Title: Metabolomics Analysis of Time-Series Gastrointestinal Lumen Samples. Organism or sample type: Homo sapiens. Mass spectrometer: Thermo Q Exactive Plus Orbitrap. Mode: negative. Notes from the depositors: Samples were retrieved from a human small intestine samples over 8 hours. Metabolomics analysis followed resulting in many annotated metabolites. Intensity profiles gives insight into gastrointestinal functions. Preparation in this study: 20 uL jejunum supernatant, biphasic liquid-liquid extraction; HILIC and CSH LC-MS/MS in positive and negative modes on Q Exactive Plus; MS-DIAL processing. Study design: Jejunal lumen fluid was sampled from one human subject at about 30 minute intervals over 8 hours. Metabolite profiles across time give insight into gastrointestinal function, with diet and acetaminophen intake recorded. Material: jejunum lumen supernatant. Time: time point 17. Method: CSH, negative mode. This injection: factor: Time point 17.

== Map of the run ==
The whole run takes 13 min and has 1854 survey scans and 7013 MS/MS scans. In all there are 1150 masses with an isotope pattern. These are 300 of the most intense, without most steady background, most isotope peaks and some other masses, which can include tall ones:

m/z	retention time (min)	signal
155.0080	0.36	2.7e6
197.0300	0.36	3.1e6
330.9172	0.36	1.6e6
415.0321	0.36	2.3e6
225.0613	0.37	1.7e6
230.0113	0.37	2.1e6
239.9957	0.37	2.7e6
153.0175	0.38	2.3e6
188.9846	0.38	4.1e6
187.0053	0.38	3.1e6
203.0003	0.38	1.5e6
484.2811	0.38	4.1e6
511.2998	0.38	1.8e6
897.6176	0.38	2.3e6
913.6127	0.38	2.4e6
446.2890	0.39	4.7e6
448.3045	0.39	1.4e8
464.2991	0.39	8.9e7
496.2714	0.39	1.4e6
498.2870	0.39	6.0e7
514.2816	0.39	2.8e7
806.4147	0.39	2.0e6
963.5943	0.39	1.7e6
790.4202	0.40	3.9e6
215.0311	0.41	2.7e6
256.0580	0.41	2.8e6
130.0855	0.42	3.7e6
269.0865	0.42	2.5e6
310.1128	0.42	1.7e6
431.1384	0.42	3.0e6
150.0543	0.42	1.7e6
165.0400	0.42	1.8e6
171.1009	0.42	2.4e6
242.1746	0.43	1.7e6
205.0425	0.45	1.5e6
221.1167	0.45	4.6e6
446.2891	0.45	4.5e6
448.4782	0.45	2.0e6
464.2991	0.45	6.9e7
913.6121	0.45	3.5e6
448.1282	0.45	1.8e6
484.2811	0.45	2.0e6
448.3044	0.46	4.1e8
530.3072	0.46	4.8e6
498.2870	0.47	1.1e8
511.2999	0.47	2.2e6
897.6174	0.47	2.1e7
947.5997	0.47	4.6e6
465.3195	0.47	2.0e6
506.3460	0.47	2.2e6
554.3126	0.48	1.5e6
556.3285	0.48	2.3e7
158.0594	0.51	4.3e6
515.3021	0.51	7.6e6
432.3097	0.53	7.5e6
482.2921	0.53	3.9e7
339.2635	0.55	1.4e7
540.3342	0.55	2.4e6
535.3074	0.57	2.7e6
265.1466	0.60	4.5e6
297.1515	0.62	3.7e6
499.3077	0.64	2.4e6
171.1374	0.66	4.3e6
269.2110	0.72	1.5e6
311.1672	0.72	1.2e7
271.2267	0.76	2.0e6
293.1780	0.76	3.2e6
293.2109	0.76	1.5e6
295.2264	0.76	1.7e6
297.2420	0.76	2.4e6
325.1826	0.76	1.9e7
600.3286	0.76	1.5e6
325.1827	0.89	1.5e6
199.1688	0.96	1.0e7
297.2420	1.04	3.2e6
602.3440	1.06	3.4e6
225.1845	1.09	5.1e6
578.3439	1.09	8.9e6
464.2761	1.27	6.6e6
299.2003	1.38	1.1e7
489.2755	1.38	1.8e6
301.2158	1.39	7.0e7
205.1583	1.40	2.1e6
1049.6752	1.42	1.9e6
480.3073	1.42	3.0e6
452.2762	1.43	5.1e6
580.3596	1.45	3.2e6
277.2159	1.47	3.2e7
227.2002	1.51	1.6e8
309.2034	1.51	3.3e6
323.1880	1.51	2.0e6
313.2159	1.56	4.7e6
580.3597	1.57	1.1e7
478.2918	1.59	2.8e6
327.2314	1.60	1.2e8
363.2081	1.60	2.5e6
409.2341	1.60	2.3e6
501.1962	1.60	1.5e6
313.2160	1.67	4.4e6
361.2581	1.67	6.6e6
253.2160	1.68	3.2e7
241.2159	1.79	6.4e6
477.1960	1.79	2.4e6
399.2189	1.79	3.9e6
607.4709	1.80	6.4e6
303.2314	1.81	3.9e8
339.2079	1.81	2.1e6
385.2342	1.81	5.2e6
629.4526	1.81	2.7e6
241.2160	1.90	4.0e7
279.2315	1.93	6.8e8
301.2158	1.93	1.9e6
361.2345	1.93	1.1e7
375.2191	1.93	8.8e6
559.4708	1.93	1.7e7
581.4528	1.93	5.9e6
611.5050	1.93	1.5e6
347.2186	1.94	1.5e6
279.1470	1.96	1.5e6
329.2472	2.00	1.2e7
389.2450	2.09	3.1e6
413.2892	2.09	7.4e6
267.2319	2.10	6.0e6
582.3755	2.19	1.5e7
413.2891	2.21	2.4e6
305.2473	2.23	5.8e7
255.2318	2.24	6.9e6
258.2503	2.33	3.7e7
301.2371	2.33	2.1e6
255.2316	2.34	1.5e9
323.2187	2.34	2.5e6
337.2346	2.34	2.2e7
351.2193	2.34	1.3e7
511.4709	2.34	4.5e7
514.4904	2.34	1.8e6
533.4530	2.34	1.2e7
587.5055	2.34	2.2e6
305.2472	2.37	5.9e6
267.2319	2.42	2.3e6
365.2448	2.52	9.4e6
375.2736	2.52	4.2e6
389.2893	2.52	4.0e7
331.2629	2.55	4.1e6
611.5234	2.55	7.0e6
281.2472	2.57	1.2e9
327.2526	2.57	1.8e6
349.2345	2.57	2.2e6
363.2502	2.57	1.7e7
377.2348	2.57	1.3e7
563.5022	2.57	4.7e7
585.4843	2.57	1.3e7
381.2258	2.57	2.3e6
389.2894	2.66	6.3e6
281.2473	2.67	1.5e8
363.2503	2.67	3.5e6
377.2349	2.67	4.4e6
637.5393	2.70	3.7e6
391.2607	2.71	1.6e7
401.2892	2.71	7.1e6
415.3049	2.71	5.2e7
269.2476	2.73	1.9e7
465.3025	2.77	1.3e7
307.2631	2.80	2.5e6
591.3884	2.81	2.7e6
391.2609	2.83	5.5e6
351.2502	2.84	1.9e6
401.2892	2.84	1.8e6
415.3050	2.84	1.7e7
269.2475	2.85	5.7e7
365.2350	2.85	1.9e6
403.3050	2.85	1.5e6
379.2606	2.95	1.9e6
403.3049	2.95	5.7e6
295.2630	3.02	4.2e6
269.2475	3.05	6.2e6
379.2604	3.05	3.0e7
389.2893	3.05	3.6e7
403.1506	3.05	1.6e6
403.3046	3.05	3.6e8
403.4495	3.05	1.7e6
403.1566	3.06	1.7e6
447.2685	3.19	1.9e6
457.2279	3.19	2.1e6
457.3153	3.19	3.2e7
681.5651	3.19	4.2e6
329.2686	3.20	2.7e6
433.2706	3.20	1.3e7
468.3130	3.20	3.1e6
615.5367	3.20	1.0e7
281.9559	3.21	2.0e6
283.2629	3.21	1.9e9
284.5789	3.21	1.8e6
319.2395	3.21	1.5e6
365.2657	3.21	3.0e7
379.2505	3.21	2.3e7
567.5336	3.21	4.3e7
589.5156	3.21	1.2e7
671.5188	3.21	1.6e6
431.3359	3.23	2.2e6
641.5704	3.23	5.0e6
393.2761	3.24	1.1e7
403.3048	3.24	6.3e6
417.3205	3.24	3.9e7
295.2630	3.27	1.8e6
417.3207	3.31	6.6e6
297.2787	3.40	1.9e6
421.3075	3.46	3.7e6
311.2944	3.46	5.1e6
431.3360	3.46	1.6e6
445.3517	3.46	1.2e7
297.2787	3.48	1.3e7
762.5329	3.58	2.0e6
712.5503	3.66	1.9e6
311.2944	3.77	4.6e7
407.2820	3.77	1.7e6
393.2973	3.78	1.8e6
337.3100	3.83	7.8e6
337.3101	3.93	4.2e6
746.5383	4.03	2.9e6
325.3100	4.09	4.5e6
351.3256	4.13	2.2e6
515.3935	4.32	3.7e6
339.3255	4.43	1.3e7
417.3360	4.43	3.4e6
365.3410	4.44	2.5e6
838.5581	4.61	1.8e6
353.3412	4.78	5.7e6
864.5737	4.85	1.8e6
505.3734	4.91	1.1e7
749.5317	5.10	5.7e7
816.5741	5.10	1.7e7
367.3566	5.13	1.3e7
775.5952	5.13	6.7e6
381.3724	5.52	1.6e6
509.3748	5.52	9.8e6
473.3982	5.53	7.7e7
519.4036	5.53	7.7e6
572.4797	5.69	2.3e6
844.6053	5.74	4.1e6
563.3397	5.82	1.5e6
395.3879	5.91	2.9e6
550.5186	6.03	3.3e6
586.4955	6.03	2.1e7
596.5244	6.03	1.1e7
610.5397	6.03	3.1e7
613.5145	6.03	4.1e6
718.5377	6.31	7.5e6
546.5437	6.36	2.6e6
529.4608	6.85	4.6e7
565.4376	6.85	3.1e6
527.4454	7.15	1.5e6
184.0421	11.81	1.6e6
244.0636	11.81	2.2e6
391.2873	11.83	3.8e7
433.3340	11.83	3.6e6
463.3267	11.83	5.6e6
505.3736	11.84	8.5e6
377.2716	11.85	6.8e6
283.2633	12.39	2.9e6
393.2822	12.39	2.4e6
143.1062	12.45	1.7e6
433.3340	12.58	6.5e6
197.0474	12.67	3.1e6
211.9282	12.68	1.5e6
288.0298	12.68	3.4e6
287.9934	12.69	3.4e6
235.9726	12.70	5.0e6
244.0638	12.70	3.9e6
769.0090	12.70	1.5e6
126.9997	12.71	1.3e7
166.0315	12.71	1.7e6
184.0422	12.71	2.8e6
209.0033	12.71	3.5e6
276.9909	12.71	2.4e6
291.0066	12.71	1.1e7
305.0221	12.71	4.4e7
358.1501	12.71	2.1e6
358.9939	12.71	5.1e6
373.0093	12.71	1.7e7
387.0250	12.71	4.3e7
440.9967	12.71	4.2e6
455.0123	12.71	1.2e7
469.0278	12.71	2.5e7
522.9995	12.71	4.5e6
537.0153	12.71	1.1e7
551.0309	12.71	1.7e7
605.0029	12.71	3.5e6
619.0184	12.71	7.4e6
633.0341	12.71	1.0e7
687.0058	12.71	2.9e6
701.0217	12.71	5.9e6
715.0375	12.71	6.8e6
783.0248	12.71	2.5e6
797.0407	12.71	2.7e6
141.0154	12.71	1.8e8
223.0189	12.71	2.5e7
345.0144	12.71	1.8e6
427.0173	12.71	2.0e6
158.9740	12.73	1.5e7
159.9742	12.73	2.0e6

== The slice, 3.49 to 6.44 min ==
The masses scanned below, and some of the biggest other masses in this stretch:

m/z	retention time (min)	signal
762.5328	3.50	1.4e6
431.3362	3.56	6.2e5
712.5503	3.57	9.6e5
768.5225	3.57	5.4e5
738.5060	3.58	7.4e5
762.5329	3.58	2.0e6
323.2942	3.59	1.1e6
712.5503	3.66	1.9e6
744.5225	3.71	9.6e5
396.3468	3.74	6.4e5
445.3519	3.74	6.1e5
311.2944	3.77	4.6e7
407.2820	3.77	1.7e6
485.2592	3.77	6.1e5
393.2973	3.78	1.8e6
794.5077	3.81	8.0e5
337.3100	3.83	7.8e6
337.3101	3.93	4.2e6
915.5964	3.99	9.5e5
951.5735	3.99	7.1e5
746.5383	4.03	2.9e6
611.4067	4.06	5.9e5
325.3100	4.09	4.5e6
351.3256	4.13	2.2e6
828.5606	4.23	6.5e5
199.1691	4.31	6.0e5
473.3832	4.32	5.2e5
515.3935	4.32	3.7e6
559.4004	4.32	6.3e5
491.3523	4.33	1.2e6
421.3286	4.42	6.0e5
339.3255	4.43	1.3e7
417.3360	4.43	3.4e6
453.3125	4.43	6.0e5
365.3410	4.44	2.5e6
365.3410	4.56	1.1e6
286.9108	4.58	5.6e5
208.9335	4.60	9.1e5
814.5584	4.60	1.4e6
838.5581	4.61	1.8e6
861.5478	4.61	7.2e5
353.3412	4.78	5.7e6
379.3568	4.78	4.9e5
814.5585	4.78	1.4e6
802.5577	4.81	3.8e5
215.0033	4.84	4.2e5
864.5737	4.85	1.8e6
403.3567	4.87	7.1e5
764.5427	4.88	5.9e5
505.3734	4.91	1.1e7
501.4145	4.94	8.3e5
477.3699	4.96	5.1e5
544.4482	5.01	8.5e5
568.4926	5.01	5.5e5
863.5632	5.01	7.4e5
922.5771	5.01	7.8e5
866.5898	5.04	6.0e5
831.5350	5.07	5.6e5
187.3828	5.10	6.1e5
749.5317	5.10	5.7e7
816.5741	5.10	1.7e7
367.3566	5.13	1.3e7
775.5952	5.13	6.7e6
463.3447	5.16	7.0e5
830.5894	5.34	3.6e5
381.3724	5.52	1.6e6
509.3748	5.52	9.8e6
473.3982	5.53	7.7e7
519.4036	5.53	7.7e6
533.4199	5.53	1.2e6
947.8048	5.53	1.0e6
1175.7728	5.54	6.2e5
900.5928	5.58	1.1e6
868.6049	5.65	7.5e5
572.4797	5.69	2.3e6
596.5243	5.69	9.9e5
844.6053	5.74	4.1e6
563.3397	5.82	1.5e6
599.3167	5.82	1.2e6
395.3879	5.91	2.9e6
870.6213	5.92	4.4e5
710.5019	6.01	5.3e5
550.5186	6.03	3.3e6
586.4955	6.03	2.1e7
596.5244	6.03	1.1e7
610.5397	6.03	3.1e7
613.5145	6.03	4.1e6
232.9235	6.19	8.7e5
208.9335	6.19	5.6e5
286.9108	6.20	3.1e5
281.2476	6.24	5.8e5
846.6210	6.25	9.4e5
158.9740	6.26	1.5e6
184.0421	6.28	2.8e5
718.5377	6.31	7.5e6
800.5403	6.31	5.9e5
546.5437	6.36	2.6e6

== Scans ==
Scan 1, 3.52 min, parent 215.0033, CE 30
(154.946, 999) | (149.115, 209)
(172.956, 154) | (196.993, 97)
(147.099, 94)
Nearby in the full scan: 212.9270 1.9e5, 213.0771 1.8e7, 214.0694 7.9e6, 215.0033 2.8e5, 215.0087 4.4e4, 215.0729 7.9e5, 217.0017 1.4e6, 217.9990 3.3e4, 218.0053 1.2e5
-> Formula candidates: C10H9Cl2O-, score 0.58. The first would be C10H10Cl2O as [M-H]-. If C10H9Cl2O-: assigned product ions: 196.993 C10H7Cl2-, 172.956 C7H3Cl2O-. The spectrum may be mixed.

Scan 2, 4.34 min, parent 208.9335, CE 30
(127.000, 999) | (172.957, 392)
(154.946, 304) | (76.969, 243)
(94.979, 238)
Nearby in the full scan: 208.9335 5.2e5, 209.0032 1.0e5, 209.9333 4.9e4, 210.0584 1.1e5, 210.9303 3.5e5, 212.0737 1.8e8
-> Likely inorganic or metal-containing ion.

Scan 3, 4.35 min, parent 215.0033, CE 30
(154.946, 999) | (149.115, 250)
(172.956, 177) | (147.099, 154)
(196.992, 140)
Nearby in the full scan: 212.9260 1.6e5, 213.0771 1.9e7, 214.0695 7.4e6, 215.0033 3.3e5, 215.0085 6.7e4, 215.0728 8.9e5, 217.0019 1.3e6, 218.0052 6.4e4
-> Formula candidates: C10H9Cl2O-, score 0.11. The spectrum may be mixed.

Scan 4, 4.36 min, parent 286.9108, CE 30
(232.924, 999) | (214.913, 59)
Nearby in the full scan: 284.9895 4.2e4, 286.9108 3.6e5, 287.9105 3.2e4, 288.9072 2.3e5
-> Likely inorganic or metal-containing ion. A better scan would help confirm this.

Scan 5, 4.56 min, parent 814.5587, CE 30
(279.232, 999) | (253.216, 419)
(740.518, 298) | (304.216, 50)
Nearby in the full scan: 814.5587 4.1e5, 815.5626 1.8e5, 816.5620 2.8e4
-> The fragments point to phosphatidylcholine: PC 16:1_18:2, C42H78NO8P, [M+CH3COO]-. Chain lengths come from the fragments; sn-positions and double-bond positions are open.
Fragment ions:
253.216: C16H29O2-
279.232: C18H31O2-
740.518: C41H75NO8P-

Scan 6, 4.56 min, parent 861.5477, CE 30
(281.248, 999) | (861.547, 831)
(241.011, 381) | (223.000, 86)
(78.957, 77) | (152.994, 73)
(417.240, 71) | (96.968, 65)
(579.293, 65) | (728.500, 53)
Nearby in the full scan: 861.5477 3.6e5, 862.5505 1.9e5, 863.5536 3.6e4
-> PI 18:1_18:1, C45H83O13P, [M-H]-; phosphatidylinositol by its class-specific fragments.
Fragment ions:
223.000: C6H8O7P-
241.011: C6H10O8P-
281.248: C18H33O2-
417.240: C21H38O6P-
579.293: C27H48O11P-
861.547: C45H82O13P- (precursor)

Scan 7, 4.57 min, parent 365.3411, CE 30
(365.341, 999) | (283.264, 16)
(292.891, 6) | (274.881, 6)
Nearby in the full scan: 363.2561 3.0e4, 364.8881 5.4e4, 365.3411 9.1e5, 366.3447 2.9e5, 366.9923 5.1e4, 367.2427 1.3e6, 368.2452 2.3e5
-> Tentative composition C24H45O2-.
Fragment ions:
283.264: C18H35O2-
365.341: C24H45O2- (precursor)

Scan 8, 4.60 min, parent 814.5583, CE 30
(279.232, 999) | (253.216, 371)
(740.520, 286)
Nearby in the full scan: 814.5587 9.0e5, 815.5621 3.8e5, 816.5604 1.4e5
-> phosphatidylcholine; PC 16:1_18:2; C42H78NO8P; [M+CH3COO]-.
Fragment ions:
253.216: C16H29O2-
279.232: C18H31O2-
740.520: C41H75NO8P-

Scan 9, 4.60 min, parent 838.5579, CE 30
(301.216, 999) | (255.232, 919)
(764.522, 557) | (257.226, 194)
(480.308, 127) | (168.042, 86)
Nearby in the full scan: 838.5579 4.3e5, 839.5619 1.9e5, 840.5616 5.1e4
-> Lipid: PC 16:0_20:5 (C44H78NO8P, [M+CH3COO]-).
Fragment ions:
168.042: C4H11NO4P-
255.232: C16H31O2-
257.226: C19H29-
301.216: C20H29O2-
480.308: C23H47NO7P-
764.522: C43H75NO8P-

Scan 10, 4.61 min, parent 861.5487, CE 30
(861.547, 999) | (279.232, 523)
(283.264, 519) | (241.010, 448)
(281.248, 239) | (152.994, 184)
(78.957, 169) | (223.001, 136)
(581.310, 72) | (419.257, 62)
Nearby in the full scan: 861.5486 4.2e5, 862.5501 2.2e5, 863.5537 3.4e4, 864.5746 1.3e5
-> Level 3: PI 36:2 | C45H83O13P | [M-H]-. Only the total of carbons and double bonds is known.
Fragment ions:
152.994: C3H6O5P-
223.001: C6H8O7P-
241.010: C6H10O8P-
279.232: C18H31O2-
281.248: C18H33O2-
283.264: C18H35O2-
419.257: C28H35O3-
861.547: C45H82O13P- (precursor)

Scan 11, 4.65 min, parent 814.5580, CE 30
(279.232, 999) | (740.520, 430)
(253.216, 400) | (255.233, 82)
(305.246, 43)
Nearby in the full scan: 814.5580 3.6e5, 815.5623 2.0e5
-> Fragments are those of a phosphatidylcholine. Mass fits PC 16:1_18:2, C42H78NO8P, as [M+CH3COO]-.
Fragment ions:
253.216: C16H29O2-
255.233: C16H31O2-
279.232: C18H31O2-
305.246: C20H33O2-
740.520: C41H75NO8P-

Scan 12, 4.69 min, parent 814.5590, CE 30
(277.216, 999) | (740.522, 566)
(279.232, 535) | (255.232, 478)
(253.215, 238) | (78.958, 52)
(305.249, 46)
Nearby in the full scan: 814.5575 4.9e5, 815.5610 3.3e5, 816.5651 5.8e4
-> phosphatidylcholine; PC 34:3; C42H78NO8P; [M+CH3COO]-.
Fragment ions:
253.215: C16H29O2-
255.232: C16H31O2-
277.216: C18H29O2-
279.232: C18H31O2-
740.522: C41H75NO8P-

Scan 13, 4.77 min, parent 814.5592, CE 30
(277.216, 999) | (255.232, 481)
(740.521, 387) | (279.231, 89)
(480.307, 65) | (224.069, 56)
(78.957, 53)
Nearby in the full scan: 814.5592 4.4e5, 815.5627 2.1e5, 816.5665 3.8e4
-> Lipid: PC 16:0_18:3 (C42H78NO8P, [M+CH3COO]-).
Fragment ions:
224.069: C7H15NO5P-
255.232: C16H31O2-
277.216: C18H29O2-
279.231: C18H31O2-
480.307: C23H47NO7P-
740.521: C41H75NO8P-

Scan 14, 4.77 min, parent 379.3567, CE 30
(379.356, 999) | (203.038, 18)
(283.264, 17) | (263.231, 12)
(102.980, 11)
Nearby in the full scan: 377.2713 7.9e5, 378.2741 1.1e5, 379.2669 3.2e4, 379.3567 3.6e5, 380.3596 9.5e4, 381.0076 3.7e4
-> Tentative composition C25H47O2-.

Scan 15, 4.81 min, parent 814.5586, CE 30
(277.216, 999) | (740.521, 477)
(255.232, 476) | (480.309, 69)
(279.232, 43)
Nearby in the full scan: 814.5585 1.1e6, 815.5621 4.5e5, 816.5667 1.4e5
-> phosphatidylcholine; PC 16:0_18:3; C42H78NO8P; [M+CH3COO]-.
Fragment ions:
255.232: C16H31O2-
277.216: C18H29O2-
279.232: C18H31O2-
480.309: C23H47NO7P-
740.521: C41H75NO8P-

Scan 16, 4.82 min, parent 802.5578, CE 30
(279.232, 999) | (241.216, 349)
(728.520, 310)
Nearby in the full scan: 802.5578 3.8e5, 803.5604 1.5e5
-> Level 3: PC 15:0_18:2 | C41H78NO8P | [M+CH3COO]-.
Fragment ions:
241.216: C15H29O2-
279.232: C18H31O2-
728.520: C40H75NO8P-

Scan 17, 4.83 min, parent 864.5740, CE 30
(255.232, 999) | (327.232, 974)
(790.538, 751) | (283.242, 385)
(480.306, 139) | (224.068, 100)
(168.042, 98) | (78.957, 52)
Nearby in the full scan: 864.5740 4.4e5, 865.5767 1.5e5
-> Lipid: PC 16:0_22:6 (C46H80NO8P, [M+CH3COO]-). Chain lengths come from the fragments; sn-positions and double-bond positions are open.
Fragment ions:
168.042: C4H11NO4P-
224.068: C7H15NO5P-
255.232: C16H31O2-
283.242: C21H31-
327.232: C22H31O2-
480.306: C23H47NO7P-
790.538: C45H77NO8P-

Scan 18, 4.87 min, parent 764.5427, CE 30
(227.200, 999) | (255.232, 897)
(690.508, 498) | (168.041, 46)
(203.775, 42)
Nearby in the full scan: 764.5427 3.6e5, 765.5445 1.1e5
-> Lipid: PC 14:0_16:0 (C38H76NO8P, [M+CH3COO]-).
Fragment ions:
227.200: C14H27O2-
255.232: C16H31O2-

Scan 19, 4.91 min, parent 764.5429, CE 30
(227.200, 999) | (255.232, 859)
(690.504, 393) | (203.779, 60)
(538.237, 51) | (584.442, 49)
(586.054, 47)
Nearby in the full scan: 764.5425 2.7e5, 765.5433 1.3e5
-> phosphatidylcholine; PC 14:0_16:0; C38H76NO8P; [M+CH3COO]-. Branching and the place of the chain on the backbone are not determined.
Fragment ions:
227.200: C14H27O2-
255.232: C16H31O2-
584.442: C33H63NO5P-
690.504: C37H73NO8P-

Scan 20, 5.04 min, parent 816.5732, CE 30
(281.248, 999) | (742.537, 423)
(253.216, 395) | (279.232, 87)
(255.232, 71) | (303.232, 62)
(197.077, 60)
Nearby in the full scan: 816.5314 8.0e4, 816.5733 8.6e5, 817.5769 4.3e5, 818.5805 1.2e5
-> Fragments are those of a phosphatidylcholine. Mass fits PC 16:1_18:1, C42H80NO8P, as [M+CH3COO]-. Double-bond positions are not determined.
Fragment ions:
253.216: C16H29O2-
255.232: C16H31O2-
279.232: C18H31O2-
281.248: C18H33O2-
303.232: C20H31O2-
742.537: C41H77NO8P-

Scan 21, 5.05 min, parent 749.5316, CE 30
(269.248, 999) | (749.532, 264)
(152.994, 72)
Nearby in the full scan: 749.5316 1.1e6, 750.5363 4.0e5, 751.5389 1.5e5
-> [M-H]- of PG 17:0_17:0, C40H79O10P (rule-based lipid annotation).
Fragment ions:
269.248: C17H33O2-
749.532: C40H78O10P- (precursor)

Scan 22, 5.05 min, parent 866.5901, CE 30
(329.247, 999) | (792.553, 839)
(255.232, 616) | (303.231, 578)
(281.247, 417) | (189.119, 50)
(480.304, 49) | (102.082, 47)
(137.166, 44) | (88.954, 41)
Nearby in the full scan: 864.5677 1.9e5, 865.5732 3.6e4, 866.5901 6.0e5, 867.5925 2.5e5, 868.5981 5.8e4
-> Lipid: PC 38:5 (C46H82NO8P, [M+CH3COO]-).
Fragment ions:
255.232: C16H31O2-
281.247: C18H33O2-
303.231: C20H31O2-
329.247: C22H33O2-
792.553: C45H79NO8P-

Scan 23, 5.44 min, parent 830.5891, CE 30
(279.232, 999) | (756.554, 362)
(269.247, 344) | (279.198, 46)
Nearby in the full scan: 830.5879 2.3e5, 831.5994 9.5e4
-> PC 17:0_18:2, C43H82NO8P, [M+CH3COO]-; phosphatidylcholine by its class-specific fragments.
Fragment ions:
269.247: C17H33O2-
279.232: C18H31O2-

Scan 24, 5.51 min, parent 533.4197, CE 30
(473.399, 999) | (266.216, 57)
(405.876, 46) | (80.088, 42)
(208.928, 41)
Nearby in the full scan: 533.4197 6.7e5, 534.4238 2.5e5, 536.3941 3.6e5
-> Composition C33H57O5-; not identified further.
Fragment ions:
473.399: C31H53O3-

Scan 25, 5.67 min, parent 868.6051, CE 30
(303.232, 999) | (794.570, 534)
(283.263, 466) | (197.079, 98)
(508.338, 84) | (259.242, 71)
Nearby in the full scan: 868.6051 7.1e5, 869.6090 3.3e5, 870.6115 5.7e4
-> Level 3: PC 18:0_20:4 | C46H84NO8P | [M+CH3COO]-.
Fragment ions:
259.242: C19H31-
283.263: C18H35O2-
303.232: C20H31O2-
508.338: C25H51NO7P-

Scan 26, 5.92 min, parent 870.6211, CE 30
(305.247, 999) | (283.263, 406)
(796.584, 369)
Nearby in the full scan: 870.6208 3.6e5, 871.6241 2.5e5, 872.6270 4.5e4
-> Level 3: PC 18:0_20:3 | C46H86NO8P | [M+CH3COO]-.
Fragment ions:
283.263: C18H35O2-
305.247: C20H33O2-
796.584: C45H83NO8P-

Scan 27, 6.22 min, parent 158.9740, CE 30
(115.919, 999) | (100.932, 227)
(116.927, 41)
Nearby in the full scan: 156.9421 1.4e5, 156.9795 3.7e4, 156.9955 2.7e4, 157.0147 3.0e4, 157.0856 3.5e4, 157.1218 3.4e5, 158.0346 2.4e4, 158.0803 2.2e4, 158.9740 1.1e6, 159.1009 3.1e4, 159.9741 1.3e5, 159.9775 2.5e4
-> Likely inorganic or metal-containing ion.

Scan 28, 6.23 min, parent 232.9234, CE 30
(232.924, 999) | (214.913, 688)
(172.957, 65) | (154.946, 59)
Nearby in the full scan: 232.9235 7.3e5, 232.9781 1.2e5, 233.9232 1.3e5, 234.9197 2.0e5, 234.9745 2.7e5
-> Likely inorganic or metal-containing ion.

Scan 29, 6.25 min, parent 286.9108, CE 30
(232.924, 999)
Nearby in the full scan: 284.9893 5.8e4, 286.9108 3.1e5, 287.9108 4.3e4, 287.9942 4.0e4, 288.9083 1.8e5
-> Likely inorganic or metal-containing ion.

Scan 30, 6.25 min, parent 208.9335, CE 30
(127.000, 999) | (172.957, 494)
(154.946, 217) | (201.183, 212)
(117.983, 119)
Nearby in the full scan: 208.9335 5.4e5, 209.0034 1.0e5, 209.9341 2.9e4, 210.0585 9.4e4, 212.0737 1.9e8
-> Likely inorganic or metal-containing ion. A better scan would help confirm this.

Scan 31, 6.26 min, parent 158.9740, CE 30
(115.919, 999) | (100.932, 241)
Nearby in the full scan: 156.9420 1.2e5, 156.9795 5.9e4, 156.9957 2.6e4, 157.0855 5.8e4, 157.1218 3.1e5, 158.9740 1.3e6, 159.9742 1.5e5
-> Likely inorganic or metal-containing ion.

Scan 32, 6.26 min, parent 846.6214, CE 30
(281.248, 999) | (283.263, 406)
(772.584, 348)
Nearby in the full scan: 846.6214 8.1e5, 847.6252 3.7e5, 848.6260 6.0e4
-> PC 18:0_18:1, C44H86NO8P, [M+CH3COO]-; phosphatidylcholine by its class-specific fragments.
Fragment ions:
281.248: C18H33O2-
283.263: C18H35O2-
772.584: C43H83NO8P-

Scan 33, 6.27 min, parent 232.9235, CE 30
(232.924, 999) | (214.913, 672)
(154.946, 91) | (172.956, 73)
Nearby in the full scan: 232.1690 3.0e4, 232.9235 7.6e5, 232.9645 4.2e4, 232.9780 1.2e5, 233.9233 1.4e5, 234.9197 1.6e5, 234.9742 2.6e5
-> Likely inorganic or metal-containing ion.

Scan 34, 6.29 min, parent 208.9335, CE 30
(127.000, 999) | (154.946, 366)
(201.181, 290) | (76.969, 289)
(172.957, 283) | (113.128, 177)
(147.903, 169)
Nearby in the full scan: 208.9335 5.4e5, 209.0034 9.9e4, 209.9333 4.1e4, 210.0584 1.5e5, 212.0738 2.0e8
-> Likely inorganic or metal-containing ion. A better scan would help confirm this.

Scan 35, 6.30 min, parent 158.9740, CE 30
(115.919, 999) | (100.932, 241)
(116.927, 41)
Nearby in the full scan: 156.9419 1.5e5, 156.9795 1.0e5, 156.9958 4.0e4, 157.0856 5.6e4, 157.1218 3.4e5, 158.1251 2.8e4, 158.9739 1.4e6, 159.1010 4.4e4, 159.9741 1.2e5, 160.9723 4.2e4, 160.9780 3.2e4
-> Likely inorganic or metal-containing ion.

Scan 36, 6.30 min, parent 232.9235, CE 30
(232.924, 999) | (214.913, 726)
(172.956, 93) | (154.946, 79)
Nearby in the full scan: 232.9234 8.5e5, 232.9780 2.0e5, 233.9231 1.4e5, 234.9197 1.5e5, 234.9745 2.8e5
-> Likely inorganic or metal-containing ion.

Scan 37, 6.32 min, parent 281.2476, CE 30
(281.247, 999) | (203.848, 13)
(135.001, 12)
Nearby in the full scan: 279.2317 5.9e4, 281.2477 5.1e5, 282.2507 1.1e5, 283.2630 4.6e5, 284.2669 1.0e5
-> Composition C18H33O2-; not identified further. A better scan would help confirm this.

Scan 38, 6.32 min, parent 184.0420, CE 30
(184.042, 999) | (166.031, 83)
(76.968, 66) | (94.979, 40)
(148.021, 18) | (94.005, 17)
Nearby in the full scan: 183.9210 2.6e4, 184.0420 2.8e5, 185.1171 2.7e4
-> Losses from the precursor: H2O to 166.031, 2 H2O to 148.021.

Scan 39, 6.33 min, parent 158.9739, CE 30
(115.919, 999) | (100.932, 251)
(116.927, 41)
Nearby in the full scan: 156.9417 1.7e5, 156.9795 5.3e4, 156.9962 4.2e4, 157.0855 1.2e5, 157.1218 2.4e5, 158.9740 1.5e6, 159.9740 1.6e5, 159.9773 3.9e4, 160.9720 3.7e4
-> Likely inorganic or metal-containing ion.

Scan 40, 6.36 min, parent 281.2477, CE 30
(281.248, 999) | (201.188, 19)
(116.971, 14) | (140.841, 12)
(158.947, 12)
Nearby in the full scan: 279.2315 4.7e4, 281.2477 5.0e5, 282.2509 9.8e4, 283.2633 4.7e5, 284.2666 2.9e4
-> C18H33O2-; most likely C18H34O2 as [M-H]-. No structure assigned.

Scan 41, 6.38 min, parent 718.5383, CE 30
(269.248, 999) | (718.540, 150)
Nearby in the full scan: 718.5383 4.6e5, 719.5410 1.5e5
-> Probably PE 34:0, C39H78NO8P, as [M-H]-.
Fragment ions:
269.248: C17H33O2-
718.540: C39H77NO8P- (precursor)

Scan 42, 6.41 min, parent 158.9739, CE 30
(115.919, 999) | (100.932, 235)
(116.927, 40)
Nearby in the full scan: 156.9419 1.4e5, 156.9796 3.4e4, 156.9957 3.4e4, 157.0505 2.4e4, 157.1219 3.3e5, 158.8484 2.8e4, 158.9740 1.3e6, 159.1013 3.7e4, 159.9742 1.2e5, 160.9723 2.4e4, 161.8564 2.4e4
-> Likely inorganic or metal-containing ion.

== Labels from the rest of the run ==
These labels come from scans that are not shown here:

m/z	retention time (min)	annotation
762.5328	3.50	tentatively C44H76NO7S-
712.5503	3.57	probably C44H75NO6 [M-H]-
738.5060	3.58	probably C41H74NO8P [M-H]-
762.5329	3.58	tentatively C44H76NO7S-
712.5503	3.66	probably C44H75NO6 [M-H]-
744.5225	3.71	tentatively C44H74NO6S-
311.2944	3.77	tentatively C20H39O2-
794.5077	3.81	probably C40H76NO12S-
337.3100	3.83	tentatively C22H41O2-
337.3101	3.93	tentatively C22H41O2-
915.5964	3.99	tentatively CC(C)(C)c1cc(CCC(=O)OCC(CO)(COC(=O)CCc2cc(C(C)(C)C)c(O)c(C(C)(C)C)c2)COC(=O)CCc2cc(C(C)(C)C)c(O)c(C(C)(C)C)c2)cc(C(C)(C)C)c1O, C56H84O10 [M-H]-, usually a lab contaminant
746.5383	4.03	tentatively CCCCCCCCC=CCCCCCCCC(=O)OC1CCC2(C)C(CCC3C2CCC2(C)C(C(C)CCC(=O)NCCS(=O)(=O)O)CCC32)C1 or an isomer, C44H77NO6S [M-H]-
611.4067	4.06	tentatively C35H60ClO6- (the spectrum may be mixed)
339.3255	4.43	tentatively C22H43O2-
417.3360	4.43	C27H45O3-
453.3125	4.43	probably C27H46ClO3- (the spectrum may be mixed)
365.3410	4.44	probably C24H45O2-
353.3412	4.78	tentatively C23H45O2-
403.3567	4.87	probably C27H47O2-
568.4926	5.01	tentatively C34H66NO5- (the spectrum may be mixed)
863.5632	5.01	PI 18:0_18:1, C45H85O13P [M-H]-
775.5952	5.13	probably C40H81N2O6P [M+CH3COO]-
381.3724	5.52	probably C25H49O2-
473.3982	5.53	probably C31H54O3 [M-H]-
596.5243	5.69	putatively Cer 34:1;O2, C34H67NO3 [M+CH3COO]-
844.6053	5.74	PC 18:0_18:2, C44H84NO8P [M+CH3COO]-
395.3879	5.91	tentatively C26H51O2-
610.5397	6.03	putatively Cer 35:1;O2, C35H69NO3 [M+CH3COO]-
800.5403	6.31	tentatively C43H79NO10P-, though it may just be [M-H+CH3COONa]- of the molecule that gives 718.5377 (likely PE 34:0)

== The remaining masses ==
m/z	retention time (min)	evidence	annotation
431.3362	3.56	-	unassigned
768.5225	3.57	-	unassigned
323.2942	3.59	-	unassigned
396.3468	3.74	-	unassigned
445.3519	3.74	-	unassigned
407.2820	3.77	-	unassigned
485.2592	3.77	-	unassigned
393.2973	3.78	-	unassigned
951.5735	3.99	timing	probably [M+Cl]- of the molecule that gives 915.5964 (C56H84O10), usually a lab contaminant
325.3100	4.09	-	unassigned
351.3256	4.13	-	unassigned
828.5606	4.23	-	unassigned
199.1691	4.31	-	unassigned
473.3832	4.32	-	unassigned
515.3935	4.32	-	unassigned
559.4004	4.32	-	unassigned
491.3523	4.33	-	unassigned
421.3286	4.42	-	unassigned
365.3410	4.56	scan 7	tentatively C24H45O2-
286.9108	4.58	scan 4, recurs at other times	probably an inorganic or metal-containing ion (perhaps background, or a peak's tail)
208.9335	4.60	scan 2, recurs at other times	probably an inorganic or metal-containing ion (perhaps background, or a peak's tail)
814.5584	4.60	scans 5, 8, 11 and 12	PC 16:1_18:2, C42H78NO8P [M+CH3COO]-
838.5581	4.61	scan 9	PC 16:0_20:5, C44H78NO8P [M+CH3COO]-
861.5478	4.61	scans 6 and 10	PI 18:1_18:1, C45H83O13P [M-H]-
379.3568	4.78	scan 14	tentatively C25H47O2-
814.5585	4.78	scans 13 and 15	PC 16:0_18:3, C42H78NO8P [M+CH3COO]-
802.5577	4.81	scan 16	PC 15:0_18:2, C41H78NO8P [M+CH3COO]-
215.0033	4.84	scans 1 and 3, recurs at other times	unassigned (perhaps background, or a peak's tail)
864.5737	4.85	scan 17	PC 16:0_22:6, C46H80NO8P [M+CH3COO]-
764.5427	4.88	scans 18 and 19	PC 14:0_16:0, C38H76NO8P [M+CH3COO]-
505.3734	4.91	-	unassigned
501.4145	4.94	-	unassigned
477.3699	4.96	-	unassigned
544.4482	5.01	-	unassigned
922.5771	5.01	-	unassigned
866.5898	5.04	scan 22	PC 38:5, C46H82NO8P [M+CH3COO]-
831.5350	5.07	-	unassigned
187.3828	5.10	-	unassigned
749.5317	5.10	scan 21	PG 17:0_17:0 or its isomer BMP, C40H79O10P [M-H]-
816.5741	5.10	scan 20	PC 16:1_18:1, C42H80NO8P [M+CH3COO]-
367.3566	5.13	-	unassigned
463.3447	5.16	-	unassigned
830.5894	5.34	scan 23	PC 17:0_18:2, C43H82NO8P [M+CH3COO]-
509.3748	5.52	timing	probably [M+Cl]- of the molecule that gives 473.3982 (C31H54O3)
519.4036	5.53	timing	probably [M+HCOO]- of the molecule that gives 473.3982 (C31H54O3)
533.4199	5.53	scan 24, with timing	probably [M+CH3COO]- of the molecule that gives 473.3982 (C31H54O3)
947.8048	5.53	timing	probably [2M-H]- of the molecule that gives 473.3982 (C31H54O3)
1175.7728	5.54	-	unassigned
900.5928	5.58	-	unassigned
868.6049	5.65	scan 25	PC 18:0_20:4, C46H84NO8P [M+CH3COO]-
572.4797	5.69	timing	probably [M+Cl]- of the molecule that gives 596.5243 (putatively Cer 34:1;O2)
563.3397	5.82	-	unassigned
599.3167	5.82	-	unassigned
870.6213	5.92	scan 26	PC 18:0_20:3, C46H86NO8P [M+CH3COO]-
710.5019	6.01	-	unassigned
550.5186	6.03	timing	probably [M-H]- of the molecule that gives 610.5397 (putatively Cer 35:1;O2)
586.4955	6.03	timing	probably [M+Cl]- of the molecule that gives 610.5397 (putatively Cer 35:1;O2)
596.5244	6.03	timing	probably [M+HCOO]- of the molecule that gives 610.5397 (putatively Cer 35:1;O2)
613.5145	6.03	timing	probably [M+NO3]- of the molecule that gives 610.5397 (putatively Cer 35:1;O2)
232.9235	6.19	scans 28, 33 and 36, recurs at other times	probably an inorganic or metal-containing ion (perhaps background, or a peak's tail)
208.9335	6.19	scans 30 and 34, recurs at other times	probably an inorganic or metal-containing ion (perhaps background, or a peak's tail)
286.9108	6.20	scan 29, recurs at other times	probably an inorganic or metal-containing ion (perhaps background, or a peak's tail)
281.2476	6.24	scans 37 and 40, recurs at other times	probably C18H34O2 [M-H]- (perhaps background, or a peak's tail)
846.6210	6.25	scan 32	PC 18:0_18:1, C44H86NO8P [M+CH3COO]-
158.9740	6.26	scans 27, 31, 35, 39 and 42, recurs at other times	probably an inorganic or metal-containing ion (perhaps background, or a peak's tail)
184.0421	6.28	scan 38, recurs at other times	unassigned (perhaps background, or a peak's tail)
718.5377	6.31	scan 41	likely PE 34:0, C39H78NO8P [M-H]-
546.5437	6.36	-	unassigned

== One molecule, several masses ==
- At 3.99 min, 2 masses probably come from one molecule, tentatively CC(C)(C)c1cc(CCC(=O)OCC(CO)(COC(=O)CCc2cc(C(C)(C)C)c(O)c(C(C)(C)C)c2)COC(=O)CCc2cc(C(C)(C)C)c(O)c(C(C)(C)C)c2)cc(C(C)(C)C)c1O (C56H84O10), usually a lab contaminant: 915.5964 [M-H]- and 951.5735 [M+Cl]-.
- At 5.53 min, 5 masses probably come from one molecule, C31H54O3: 473.3982 [M-H]-, 519.4036 [M+HCOO]-, 533.4199 [M+CH3COO]-, 509.3748 [M+Cl]- and 947.8048 [2M-H]-.
- At 5.69 min, 2 masses probably come from one molecule, putatively Cer 34:1;O2 (C34H67NO3): 596.5243 [M+CH3COO]- and 572.4797 [M+Cl]-.
- At 6.03 min, 5 masses probably come from one molecule, putatively Cer 35:1;O2 (C35H69NO3): 610.5397 [M+CH3COO]-, 550.5186 [M-H]-, 596.5244 [M+HCOO]-, 586.4955 [M+Cl]- and 613.5145 [M+NO3]-.